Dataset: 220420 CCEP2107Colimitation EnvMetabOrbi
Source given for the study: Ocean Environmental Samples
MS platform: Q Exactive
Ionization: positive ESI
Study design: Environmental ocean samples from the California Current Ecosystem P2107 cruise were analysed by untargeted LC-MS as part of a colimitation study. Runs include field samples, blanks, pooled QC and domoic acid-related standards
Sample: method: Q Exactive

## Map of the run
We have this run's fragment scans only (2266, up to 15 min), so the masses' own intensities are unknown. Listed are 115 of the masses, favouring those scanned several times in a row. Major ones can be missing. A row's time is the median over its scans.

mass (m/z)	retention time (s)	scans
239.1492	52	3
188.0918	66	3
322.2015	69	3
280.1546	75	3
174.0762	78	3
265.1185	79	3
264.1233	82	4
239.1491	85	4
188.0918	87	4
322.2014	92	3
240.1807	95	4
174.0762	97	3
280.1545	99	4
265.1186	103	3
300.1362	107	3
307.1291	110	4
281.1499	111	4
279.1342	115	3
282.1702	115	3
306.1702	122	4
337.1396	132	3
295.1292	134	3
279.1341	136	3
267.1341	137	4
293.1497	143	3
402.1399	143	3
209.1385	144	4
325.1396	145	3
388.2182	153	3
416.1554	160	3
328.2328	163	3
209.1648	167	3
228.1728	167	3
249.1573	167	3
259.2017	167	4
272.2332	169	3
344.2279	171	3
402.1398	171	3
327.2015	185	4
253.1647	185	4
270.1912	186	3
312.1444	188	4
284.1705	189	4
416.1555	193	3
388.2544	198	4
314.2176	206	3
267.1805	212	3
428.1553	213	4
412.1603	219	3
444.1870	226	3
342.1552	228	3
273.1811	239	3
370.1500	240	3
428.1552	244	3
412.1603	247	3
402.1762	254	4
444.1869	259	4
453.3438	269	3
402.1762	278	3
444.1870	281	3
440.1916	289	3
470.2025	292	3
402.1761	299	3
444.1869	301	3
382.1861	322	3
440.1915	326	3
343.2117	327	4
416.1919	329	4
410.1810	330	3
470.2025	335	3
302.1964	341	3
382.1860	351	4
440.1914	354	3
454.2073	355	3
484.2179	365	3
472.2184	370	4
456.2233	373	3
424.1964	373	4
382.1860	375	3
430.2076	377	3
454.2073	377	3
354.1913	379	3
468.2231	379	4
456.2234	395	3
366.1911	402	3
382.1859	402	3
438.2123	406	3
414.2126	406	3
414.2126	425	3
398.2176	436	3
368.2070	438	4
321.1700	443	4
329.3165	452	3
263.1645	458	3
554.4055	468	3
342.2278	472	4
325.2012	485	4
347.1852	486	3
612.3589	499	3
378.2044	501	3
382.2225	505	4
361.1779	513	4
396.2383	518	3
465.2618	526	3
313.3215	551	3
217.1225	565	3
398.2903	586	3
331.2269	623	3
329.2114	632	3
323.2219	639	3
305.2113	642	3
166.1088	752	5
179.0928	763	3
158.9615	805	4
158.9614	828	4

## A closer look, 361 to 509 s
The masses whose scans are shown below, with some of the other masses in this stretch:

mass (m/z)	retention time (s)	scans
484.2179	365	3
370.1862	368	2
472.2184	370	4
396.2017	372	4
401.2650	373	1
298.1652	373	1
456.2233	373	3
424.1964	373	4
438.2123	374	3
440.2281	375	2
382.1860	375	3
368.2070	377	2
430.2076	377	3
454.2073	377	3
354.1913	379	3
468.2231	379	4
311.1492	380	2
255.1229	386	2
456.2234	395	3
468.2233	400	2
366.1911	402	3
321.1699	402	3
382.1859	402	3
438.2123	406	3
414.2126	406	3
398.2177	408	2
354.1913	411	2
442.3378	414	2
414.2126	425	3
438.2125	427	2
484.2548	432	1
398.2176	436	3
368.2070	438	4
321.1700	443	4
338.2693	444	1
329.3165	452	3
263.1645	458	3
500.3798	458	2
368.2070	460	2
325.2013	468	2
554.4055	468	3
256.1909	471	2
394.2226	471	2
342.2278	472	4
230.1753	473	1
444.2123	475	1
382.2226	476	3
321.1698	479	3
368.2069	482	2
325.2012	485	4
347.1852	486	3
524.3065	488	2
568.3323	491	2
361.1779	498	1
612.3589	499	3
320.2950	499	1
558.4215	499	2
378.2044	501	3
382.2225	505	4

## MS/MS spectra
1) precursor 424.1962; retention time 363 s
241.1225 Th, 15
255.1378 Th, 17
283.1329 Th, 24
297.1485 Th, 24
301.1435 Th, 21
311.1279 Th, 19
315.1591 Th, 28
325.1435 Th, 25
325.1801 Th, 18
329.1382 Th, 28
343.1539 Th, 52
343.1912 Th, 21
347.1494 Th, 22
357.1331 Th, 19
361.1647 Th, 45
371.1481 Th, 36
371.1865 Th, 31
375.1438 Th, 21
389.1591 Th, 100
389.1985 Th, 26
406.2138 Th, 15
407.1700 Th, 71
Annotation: C21H30NO8+; most likely C21H26O8 as [M+NH4]+. No structure assigned. Estimated probability 0.95.
Peak assignments:
241.1225: C16H17O2+
255.1378: C17H19O2+
283.1329: C18H19O3+
297.1485: C19H21O3+
301.1435: C18H21O4+
311.1279: C19H19O4+
315.1591: C19H23O4+
325.1435: C20H21O4+
329.1382: C19H21O5+
343.1539: C20H23O5+
347.1494: C19H23O6+ (loss of C2H7NO2)
357.1331: C20H21O6+
361.1647: C20H25O6+ (loss of CH5NO2)
375.1438: C20H23O7+
389.1591: C21H25O7+ (loss of H2O + NH3)
407.1700: C21H27O8+ (loss of NH3)

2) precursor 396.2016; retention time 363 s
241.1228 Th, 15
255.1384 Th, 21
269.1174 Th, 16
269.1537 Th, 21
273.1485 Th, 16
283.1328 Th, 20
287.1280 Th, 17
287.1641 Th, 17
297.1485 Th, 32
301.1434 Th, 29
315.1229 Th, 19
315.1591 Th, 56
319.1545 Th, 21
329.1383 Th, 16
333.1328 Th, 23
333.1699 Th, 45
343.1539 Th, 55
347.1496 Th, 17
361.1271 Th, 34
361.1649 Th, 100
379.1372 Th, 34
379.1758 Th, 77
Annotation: C20H30NO7+; most likely C20H26O7 as [M+NH4]+. No structure assigned. Estimated probability 0.99.
Peak assignments:
255.1384: C17H19O2+
269.1174: C17H17O3+
269.1537: C18H21O2+
273.1485: C17H21O3+
283.1328: C18H19O3+
287.1280: C17H19O4+
287.1641: C18H23O3+
297.1485: C19H21O3+
301.1434: C18H21O4+
315.1229: C18H19O5+
315.1591: C19H23O4+
319.1545: C18H23O5+ (loss of C2H7NO2)
329.1383: C19H21O5+
333.1328: C18H21O6+
333.1699: C19H25O5+ (loss of CH5NO2)
343.1539: C20H23O5+ (loss of 2 H2O + NH3)
347.1496: C19H23O6+
361.1649: C20H25O6+ (loss of H2O + NH3)
379.1758: C20H27O7+ (loss of NH3)

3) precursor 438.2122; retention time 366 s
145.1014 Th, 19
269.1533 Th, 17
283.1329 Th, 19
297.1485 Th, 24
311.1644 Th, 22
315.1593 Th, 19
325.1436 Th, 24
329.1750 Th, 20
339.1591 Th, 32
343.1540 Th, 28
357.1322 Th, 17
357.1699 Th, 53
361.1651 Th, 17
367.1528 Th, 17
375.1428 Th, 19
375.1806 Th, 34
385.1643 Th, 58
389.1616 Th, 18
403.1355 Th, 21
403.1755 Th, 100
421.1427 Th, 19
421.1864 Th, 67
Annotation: C22H32NO8+; most likely C22H28O8 as [M+NH4]+. No structure assigned. Estimated probability 0.96.
Peak assignments:
145.1014: C11H13+
269.1533: C18H21O2+
297.1485: C19H21O3+
311.1644: C20H23O3+
315.1593: C19H23O4+
325.1436: C20H21O4+
329.1750: C20H25O4+
339.1591: C21H23O4+
343.1540: C20H23O5+
357.1699: C21H25O5+
361.1651: C20H25O6+ (loss of C2H7NO2)
375.1806: C21H27O6+ (loss of CH5NO2)
385.1643: C22H25O6+ (loss of 2 H2O + NH3)
403.1755: C22H27O7+ (loss of H2O + NH3)
421.1864: C22H29O8+ (loss of NH3)

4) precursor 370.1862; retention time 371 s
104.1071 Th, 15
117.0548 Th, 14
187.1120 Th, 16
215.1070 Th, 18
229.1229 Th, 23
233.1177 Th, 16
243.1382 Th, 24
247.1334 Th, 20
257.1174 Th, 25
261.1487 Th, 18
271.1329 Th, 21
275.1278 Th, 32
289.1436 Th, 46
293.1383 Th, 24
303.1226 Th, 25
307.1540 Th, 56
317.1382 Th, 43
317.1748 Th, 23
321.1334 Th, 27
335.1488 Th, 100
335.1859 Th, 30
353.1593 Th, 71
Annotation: Ion formula C18H28NO7+; adduct and structure open. Estimated probability 1.00.
Peak assignments:
117.0548: C5H9O3+
187.1120: C13H15O+
229.1229: C15H17O2+
233.1177: C14H17O3+
243.1382: C16H19O2+
247.1334: C15H19O3+
257.1174: C16H17O3+
261.1487: C16H21O3+
271.1329: C17H19O3+
275.1278: C16H19O4+
289.1436: C17H21O4+
293.1383: C16H21O5+ (loss of C2H7NO2)
303.1226: C17H19O5+
307.1540: C17H23O5+ (loss of CH5NO2)
317.1382: C18H21O5+ (loss of 2 H2O + NH3)
321.1334: C17H21O6+
335.1488: C18H23O6+ (loss of H2O + NH3)
353.1593: C18H25O7+ (loss of NH3)

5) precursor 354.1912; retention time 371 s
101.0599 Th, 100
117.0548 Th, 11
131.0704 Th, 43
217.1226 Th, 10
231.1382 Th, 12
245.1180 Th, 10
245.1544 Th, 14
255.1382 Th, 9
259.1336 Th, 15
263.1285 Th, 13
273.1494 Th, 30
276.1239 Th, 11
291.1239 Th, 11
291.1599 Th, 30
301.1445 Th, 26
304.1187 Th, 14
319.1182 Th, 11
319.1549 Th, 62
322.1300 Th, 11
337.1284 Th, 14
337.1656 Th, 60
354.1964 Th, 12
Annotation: C18H28NO6+; most likely C18H24O6 as [M+NH4]+. No structure assigned. Estimated probability 0.93.
Peak assignments:
101.0599: C5H9O2+
117.0548: C5H9O3+
131.0704: C6H11O3+
217.1226: C14H17O2+
231.1382: C15H19O2+
245.1180: C15H17O3+
245.1544: C16H21O2+
255.1382: C17H19O2+
259.1336: C16H19O3+
263.1285: C15H19O4+ (loss of C3H9NO2)
273.1494: C17H21O3+
276.1239: C15H18NO4+
291.1239: C16H19O5+
291.1599: C17H23O4+ (loss of CH5NO2)
301.1445: C18H21O4+ (loss of 2 H2O + NH3)
319.1549: C18H23O5+ (loss of H2O + NH3)
337.1656: C18H25O6+ (loss of NH3)

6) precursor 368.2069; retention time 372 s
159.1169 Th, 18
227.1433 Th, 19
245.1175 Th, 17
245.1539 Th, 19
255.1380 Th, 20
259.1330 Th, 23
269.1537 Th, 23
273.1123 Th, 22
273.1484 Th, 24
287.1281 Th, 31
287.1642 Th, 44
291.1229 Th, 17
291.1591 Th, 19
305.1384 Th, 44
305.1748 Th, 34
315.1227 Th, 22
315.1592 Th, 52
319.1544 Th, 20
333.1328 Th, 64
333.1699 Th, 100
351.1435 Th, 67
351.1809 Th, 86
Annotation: C19H30NO6+; most likely C19H26O6 as [M+NH4]+. No structure assigned. Estimated probability 0.98.
Peak assignments:
159.1169: C12H15+
227.1433: C16H19O+
245.1539: C16H21O2+
255.1380: C17H19O2+
259.1330: C16H19O3+
269.1537: C18H21O2+
273.1123: C16H17O4+
273.1484: C17H21O3+
287.1281: C17H19O4+
287.1642: C18H23O3+
291.1229: C16H19O5+
291.1591: C17H23O4+ (loss of C2H7NO2)
305.1384: C17H21O5+
305.1748: C18H25O4+ (loss of CH5NO2)
315.1592: C19H23O4+ (loss of 2 H2O + NH3)
319.1544: C18H23O5+
333.1699: C19H25O5+ (loss of H2O + NH3)
351.1809: C19H27O6+ (loss of NH3)

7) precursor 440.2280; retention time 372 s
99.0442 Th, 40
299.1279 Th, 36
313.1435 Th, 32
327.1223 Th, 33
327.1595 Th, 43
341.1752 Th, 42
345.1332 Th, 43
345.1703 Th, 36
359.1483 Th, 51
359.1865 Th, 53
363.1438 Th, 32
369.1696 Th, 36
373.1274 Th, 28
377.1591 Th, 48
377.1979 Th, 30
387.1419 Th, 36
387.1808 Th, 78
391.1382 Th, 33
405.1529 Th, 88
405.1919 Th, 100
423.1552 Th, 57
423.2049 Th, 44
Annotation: C22H34NO8+; most likely C22H30O8 as [M+NH4]+. No structure assigned. Estimated probability 0.93.
Peak assignments:
99.0442: C5H7O2+
313.1435: C19H21O4+
327.1223: C19H19O5+
327.1595: C20H23O4+
341.1752: C21H25O4+
345.1332: C19H21O6+
345.1703: C20H25O5+
359.1483: C20H23O6+
359.1865: C21H27O5+
363.1438: C19H23O7+
369.1696: C22H25O5+
377.1591: C20H25O7+
387.1808: C22H27O6+ (loss of 2 H2O + NH3)
405.1919: C22H29O7+ (loss of H2O + NH3)

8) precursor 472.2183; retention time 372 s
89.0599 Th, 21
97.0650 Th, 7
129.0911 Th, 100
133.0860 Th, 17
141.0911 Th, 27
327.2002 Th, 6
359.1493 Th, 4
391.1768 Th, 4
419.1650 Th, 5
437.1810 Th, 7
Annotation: C22H34NO10+; most likely C22H30O10 as [M+NH4]+. No structure assigned. Estimated probability 0.72.
Peak assignments:
89.0599: C4H9O2+
97.0650: C6H9O+
129.0911: C7H13O2+
133.0860: C6H13O3+
141.0911: C8H13O2+
359.1493: C20H23O6+
437.1810: C22H29O9+ (loss of H2O + NH3)

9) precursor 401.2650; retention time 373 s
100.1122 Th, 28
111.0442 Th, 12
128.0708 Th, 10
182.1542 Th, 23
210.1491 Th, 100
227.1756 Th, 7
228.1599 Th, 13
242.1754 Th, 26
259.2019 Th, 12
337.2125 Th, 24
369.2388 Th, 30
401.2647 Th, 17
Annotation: C20H37N2O6+; most likely C20H36N2O6 as [M+H]+. No structure assigned. Estimated probability 1.00. Class: Fatty Acyls.
Candidates for C20H36N2O6 [M+H]+, with the chance of each:
COC(=O)CCCCC(=O)NCCCCCCNC(=O)CCCCC(=O)OC, p=24%
O=C(O)CCCCCC(=O)NCCCCCCNC(=O)CCCCCC(=O)O, p=3%
none of these, p=73%
Peak assignments:
100.1122: C6H14N+
111.0442: C6H7O2+
128.0708: C6H10NO2+
182.1542: C11H20NO+
210.1491: C12H20NO2+
227.1756: C12H23N2O2+
228.1599: C12H22NO3+
242.1754: C13H24NO3+
259.2019: C13H27N2O3+
337.2125: C18H29N2O4+
369.2388: C19H33N2O5+ (loss of CH4O)
401.2647: C20H37N2O6+ precursor

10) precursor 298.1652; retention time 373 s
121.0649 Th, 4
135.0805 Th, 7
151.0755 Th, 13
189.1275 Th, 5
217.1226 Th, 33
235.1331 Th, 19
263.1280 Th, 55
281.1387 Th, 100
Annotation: C15H24NO5+; most likely C15H20O5 as [M+NH4]+. No structure assigned. Estimated probability 1.00.
Peak assignments:
121.0649: C8H9O+
135.0805: C9H11O+
151.0755: C9H11O2+
189.1275: C13H17O+
217.1226: C14H17O2+
235.1331: C14H19O3+ (loss of CH5NO2)
263.1280: C15H19O4+ (loss of H2O + NH3)
281.1387: C15H21O5+ (loss of NH3)

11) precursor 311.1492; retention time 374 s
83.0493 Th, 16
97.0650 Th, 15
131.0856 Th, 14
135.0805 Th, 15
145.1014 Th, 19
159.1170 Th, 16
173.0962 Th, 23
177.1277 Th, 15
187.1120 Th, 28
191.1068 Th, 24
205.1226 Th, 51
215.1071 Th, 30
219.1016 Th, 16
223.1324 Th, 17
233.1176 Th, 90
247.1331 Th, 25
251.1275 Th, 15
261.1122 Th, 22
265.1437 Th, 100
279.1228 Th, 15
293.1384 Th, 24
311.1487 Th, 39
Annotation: C16H23O6+; most likely C16H22O6 as [M+H]+. No structure assigned. Estimated probability 0.96.
Peak assignments:
83.0493: C5H7O+
97.0650: C6H9O+
131.0856: C10H11+
135.0805: C9H11O+
145.1014: C11H13+
159.1170: C12H15+
173.0962: C12H13O+
177.1277: C12H17O+
187.1120: C13H15O+
191.1068: C12H15O2+
205.1226: C13H17O2+
215.1071: C14H15O2+
219.1016: C13H15O3+ (loss of C3H8O3)
223.1324: C13H19O3+ (loss of C3H4O3)
233.1176: C14H17O3+ (loss of C2H6O3)
247.1331: C15H19O3+ (loss of CH2O2 + H2O)
251.1275: C14H19O4+ (loss of C2H4O2)
261.1122: C15H17O4+
265.1437: C15H21O4+ (loss of CH2O2)
279.1228: C15H19O5+ (loss of CH4O)
293.1384: C16H21O5+ (loss of H2O)
311.1487: C16H23O6+ precursor

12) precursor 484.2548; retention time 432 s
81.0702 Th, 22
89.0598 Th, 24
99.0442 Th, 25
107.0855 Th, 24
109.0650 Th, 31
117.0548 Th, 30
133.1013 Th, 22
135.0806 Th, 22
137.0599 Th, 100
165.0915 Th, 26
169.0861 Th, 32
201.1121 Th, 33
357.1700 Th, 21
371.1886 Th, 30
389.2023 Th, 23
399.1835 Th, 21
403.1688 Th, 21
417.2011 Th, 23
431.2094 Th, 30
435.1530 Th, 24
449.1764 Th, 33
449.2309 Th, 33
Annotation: Ion formula probably C24H38NO9+. Estimated probability 0.56.
Peak assignments:
81.0702: C6H9+
89.0598: C4H9O2+
99.0442: C5H7O2+
107.0855: C8H11+
109.0650: C7H9O+
117.0548: C5H9O3+
133.1013: C10H13+
135.0806: C9H11O+
137.0599: C8H9O2+
165.0915: C10H13O2+
169.0861: C9H13O3+
201.1121: C10H17O4+
357.1700: C21H25O5+

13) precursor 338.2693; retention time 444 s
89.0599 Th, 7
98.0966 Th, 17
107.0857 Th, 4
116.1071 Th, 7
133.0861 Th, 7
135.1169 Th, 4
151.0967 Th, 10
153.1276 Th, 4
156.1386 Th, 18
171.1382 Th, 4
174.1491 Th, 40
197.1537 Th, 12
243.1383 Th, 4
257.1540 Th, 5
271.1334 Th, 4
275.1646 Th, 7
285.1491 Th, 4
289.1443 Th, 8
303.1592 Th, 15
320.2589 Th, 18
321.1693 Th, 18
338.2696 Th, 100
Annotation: C20H36NO3+; most likely C20H35NO3 as [M+H]+. No structure assigned. Estimated probability 0.82.
Peak assignments:
98.0966: C6H12N+
107.0857: C8H11+
116.1071: C6H14NO+
135.1169: C10H15+
153.1276: C10H17O+
156.1386: C9H18NO+
171.1382: C10H19O2+
174.1491: C9H20NO2+
197.1537: C12H21O2+
320.2589: C20H34NO2+ (loss of H2O)
338.2696: C20H36NO3+ precursor

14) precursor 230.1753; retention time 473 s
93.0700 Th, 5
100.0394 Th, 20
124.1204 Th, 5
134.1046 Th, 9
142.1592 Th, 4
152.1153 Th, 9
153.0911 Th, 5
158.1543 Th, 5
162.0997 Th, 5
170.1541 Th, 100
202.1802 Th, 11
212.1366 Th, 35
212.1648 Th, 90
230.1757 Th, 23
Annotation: C12H24NO3+; most likely C12H23NO3 as [M+H]+. No structure assigned. Estimated probability 0.89.
Peak assignments:
93.0700: C7H9+
100.0394: C4H6NO2+
142.1592: C9H20N+ (loss of C3H4O3)
153.0911: C9H13O2+
158.1543: C9H20NO+ (loss of C3H4O2)
170.1541: C10H20NO+ (loss of C2H4O2)
202.1802: C11H24NO2+ (loss of CO)
212.1648: C12H22NO2+ (loss of H2O)
230.1757: C12H24NO3+ precursor

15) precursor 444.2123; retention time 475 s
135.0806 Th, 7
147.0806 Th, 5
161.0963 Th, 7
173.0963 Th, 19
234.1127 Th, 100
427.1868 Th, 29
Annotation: Likely CC(C)(c1ccc(OCC2CNC(=O)O2)cc1)c1ccc(OCC2CNC(=O)O2)cc1 (C23H26N2O6, [M+NH4]+). Estimated probability 0.71. Class: Benzene and substituted derivatives.
Candidates for C23H26N2O6 [M+NH4]+, with the chance of each:
CC(C)(c1ccc(OCC2CNC(=O)O2)cc1)c1ccc(OCC2CNC(=O)O2)cc1, p=71%
none of these, p=29%
Peak assignments:
135.0806: C9H11O+
147.0806: C10H11O+
161.0963: C11H13O+
173.0963: C12H13O+
234.1127: C13H16NO3+ (*C(C)(C)c1ccc(OCC2CNC(=O)O2)cc1)
427.1868: C23H27N2O6+ (loss of NH3)

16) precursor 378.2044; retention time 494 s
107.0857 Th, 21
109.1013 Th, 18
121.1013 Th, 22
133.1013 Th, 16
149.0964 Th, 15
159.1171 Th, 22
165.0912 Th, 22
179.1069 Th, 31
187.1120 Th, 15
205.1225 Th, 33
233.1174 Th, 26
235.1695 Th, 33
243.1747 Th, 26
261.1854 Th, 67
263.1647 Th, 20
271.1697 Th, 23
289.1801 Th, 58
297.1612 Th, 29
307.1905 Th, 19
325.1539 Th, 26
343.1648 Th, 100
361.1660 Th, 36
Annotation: Ion formula probably C18H33ClNO5+. Estimated probability 0.76.
Peak assignments:
107.0857: C8H11+
109.1013: C8H13+
121.1013: C9H13+
133.1013: C10H13+
149.0964: C10H13O+
159.1171: C12H15+
165.0912: C10H13O2+
179.1069: C11H15O2+
187.1120: C13H15O+
205.1225: C13H17O2+
235.1695: C15H23O2+
243.1747: C17H23O+
261.1854: C17H25O2+
263.1647: C16H23O3+
297.1612: C17H26ClO2+

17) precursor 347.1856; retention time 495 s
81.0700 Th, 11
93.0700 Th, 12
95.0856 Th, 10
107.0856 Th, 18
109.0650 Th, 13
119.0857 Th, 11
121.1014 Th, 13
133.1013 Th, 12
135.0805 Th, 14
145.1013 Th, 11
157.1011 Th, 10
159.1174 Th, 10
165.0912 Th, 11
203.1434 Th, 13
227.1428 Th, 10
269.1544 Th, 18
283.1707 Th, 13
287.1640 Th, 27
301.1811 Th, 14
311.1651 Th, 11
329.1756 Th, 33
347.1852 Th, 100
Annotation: Ion formula C20H27O5+; adduct and structure open. This scan alone may not settle the call. Estimated probability 0.98.
Peak assignments:
81.0700: C6H9+
93.0700: C7H9+
95.0856: C7H11+
107.0856: C8H11+
109.0650: C7H9O+
119.0857: C9H11+
121.1014: C9H13+
133.1013: C10H13+
135.0805: C9H11O+
145.1013: C11H13+
157.1011: C12H13+
159.1174: C12H15+
165.0912: C10H13O2+
203.1434: C14H19O+
227.1428: C16H19O+
269.1544: C18H21O2+ (loss of C2H6O3)
287.1640: C18H23O3+ (loss of C2H4O2)
301.1811: C19H25O3+ (loss of CH2O2)
311.1651: C20H23O3+ (loss of 2 H2O)
329.1756: C20H25O4+ (loss of H2O)
347.1852: C20H27O5+ precursor

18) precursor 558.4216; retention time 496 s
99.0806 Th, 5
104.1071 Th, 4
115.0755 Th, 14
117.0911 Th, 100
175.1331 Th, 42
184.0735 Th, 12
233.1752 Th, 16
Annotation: [M+NH4]+ of C27H56O10; best candidate, uncertain: PPG (9), CC(O)COC(C)COC(C)COC(C)COC(C)COC(C)COC(C)COC(C)COC(C)CO. Estimated probability 0.65. Class: Organooxygen compounds.
Candidates for C27H56O10 [M+NH4]+, with the chance of each:
PPG (9), CC(O)COC(C)COC(C)COC(C)COC(C)COC(C)COC(C)COC(C)COC(C)CO, p=65%
none of these, p=35%
Peak assignments:
99.0806: C6H11O+
115.0755: C6H11O2+
117.0911: C6H13O2+
175.1331: C9H19O3+
233.1752: C12H25O4+

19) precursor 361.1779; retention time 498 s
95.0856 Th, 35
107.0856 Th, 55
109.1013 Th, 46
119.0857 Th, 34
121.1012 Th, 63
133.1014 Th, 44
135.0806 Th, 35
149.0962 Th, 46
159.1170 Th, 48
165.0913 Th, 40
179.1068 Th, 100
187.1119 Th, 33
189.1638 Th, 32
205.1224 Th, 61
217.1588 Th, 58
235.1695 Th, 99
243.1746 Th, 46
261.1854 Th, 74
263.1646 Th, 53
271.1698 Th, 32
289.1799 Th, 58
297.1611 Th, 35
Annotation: Ion formula probably C18H30ClO5+. This ion alone may not settle the call. Estimated probability 0.69.
Peak assignments:
95.0856: C7H11+
107.0856: C8H11+
109.1013: C8H13+
119.0857: C9H11+
121.1012: C9H13+
133.1014: C10H13+
135.0806: C9H11O+
149.0962: C10H13O+
159.1170: C12H15+
165.0913: C10H13O2+
179.1068: C11H15O2+
187.1119: C13H15O+
189.1638: C14H21+
217.1588: C15H21O+
235.1695: C15H23O2+
243.1746: C17H23O+
261.1854: C17H25O2+
263.1646: C16H23O3+
271.1698: C18H23O2+
289.1799: C18H25O3+
297.1611: C17H26ClO2+ (loss of CH2O2 + H2O)

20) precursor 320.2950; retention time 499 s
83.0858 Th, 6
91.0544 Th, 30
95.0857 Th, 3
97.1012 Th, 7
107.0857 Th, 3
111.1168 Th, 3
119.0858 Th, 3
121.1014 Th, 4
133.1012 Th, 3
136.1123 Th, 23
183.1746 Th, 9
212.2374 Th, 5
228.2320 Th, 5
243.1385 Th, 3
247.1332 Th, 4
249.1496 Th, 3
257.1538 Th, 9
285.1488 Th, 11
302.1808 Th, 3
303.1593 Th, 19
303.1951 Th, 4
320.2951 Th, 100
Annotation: C21H38NO+; most likely C21H38NO as [M]+. No structure assigned. Estimated probability 0.74. Class: Benzene and substituted derivatives.
Peak assignments:
83.0858: C6H11+
91.0544: C7H7+
95.0857: C7H11+
97.1012: C7H13+
107.0857: C8H11+
111.1168: C8H15+
119.0858: C9H11+
121.1014: C9H13+
133.1012: C10H13+
136.1123: C9H14N+
183.1746: C12H23O+
212.2374: C14H30N+
228.2320: C14H30NO+ (loss of C7H8)
320.2951: C21H38NO+ precursor

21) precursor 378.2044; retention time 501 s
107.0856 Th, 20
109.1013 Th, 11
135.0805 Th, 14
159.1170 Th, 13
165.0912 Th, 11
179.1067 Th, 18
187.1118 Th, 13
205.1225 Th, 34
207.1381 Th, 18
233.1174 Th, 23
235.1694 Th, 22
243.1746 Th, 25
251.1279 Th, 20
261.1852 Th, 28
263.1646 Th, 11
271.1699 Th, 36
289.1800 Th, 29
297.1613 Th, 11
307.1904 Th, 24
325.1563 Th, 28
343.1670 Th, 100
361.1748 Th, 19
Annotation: Ion formula probably C18H33ClNO5+. Estimated probability 0.76.
Peak assignments:
107.0856: C8H11+
109.1013: C8H13+
135.0805: C9H11O+
159.1170: C12H15+
165.0912: C10H13O2+
179.1067: C11H15O2+
187.1118: C13H15O+
205.1225: C13H17O2+
207.1381: C13H19O2+
235.1694: C15H23O2+
243.1746: C17H23O+
261.1852: C17H25O2+
263.1646: C16H23O3+
297.1613: C17H26ClO2+
325.1563: C18H26ClO3+ (loss of 2 H2O + NH3)
343.1670: C18H28ClO4+ (loss of H2O + NH3)

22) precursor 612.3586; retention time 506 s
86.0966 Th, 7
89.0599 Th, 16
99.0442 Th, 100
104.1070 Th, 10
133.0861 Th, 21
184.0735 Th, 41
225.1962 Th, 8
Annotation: Fragments with one fitting formula: 133.0861 C6H13O3+, 104.1070 C5H14NO+, 99.0442 C5H7O2+, 89.0599 C4H9O2+, 86.0966 C5H12N+. Often a marker: 133.0861 (polyethylene glycol unit), 89.0599 (polyethylene glycol unit); isomers are possible.

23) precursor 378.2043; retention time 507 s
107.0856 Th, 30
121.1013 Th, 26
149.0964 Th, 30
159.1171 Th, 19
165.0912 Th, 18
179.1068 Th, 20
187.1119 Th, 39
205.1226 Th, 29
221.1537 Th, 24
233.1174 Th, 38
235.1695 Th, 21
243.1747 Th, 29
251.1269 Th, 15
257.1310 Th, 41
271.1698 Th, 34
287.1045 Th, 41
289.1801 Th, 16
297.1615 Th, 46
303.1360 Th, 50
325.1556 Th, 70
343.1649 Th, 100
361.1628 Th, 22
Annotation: Ion formula probably C18H33ClNO5+. Estimated probability 0.76.
Peak assignments:
107.0856: C8H11+
121.1013: C9H13+
149.0964: C10H13O+
159.1171: C12H15+
165.0912: C10H13O2+
179.1068: C11H15O2+
187.1119: C13H15O+
205.1226: C13H17O2+
235.1695: C15H23O2+
243.1747: C17H23O+
257.1310: C14H22ClO2+
297.1615: C17H26ClO2+
303.1360: C15H24ClO4+ (loss of C3H9NO)

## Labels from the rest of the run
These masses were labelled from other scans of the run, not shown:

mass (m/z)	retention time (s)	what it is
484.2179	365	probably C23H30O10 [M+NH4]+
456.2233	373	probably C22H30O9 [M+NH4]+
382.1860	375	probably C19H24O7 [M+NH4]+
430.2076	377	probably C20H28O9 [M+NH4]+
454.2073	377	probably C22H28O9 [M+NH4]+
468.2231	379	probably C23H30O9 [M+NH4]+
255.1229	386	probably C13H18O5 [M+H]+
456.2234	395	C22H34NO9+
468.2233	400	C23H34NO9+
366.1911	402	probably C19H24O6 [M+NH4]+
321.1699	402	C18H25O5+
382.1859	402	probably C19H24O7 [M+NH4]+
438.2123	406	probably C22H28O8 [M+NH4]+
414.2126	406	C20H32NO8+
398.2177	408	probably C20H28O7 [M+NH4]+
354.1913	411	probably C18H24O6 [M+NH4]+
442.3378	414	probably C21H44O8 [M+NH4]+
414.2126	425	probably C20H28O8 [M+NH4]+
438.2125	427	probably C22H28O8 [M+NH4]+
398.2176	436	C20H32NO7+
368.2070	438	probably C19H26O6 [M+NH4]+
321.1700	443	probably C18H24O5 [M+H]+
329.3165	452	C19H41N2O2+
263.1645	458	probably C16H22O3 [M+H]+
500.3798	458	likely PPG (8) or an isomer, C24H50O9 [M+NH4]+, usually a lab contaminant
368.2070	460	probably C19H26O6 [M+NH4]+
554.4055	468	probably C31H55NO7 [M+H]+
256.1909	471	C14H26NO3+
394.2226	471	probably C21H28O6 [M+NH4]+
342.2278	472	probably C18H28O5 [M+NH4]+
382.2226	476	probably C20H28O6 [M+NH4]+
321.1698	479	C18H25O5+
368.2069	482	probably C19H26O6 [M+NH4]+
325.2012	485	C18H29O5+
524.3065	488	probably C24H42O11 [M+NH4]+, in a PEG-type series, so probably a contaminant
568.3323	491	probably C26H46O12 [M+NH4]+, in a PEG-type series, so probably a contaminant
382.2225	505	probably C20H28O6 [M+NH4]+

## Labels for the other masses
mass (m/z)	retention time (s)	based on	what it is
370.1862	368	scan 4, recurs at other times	C18H28NO7+ (perhaps background, or a peak's tail)
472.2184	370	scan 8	probably C22H30O10 [M+NH4]+
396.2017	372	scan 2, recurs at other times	probably C20H26O7 [M+NH4]+ (perhaps background, or a peak's tail)
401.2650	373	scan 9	probably C20H36N2O6 [M+H]+
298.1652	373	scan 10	probably C15H20O5 [M+NH4]+
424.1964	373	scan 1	probably C21H26O8 [M+NH4]+
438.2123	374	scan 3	probably C22H28O8 [M+NH4]+
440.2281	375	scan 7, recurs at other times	probably C22H30O8 [M+NH4]+ (perhaps background, or a peak's tail)
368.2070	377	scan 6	probably C19H26O6 [M+NH4]+
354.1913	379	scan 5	probably C18H24O6 [M+NH4]+
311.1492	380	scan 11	probably C16H22O6 [M+H]+
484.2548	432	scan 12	tentatively C24H38NO9+
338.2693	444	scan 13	probably C20H35NO3 [M+H]+
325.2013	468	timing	probably [M+H]+ of the molecule that gives 342.2278 (C18H28O5)
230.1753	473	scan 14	probably C12H23NO3 [M+H]+
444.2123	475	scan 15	likely CC(C)(c1ccc(OCC2CNC(=O)O2)cc1)c1ccc(OCC2CNC(=O)O2)cc1, C23H26N2O6 [M+NH4]+, usually a lab contaminant
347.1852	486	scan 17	probably C20H27O5+
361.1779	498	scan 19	tentatively C18H30ClO5+
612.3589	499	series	probably an ethoxylated polymer, one of a series 44.026 Da apart in neutral mass
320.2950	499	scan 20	probably C21H38NO [M]+
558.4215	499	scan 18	tentatively PPG (9), C27H56O10 [M+NH4]+, usually a lab contaminant
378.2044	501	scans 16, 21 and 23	tentatively C18H33ClNO5+

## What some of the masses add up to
- At 472 s, 2 masses probably come from one molecule, C18H28O5: 342.2278 [M+NH4]+ and 325.2013 [M+H]+.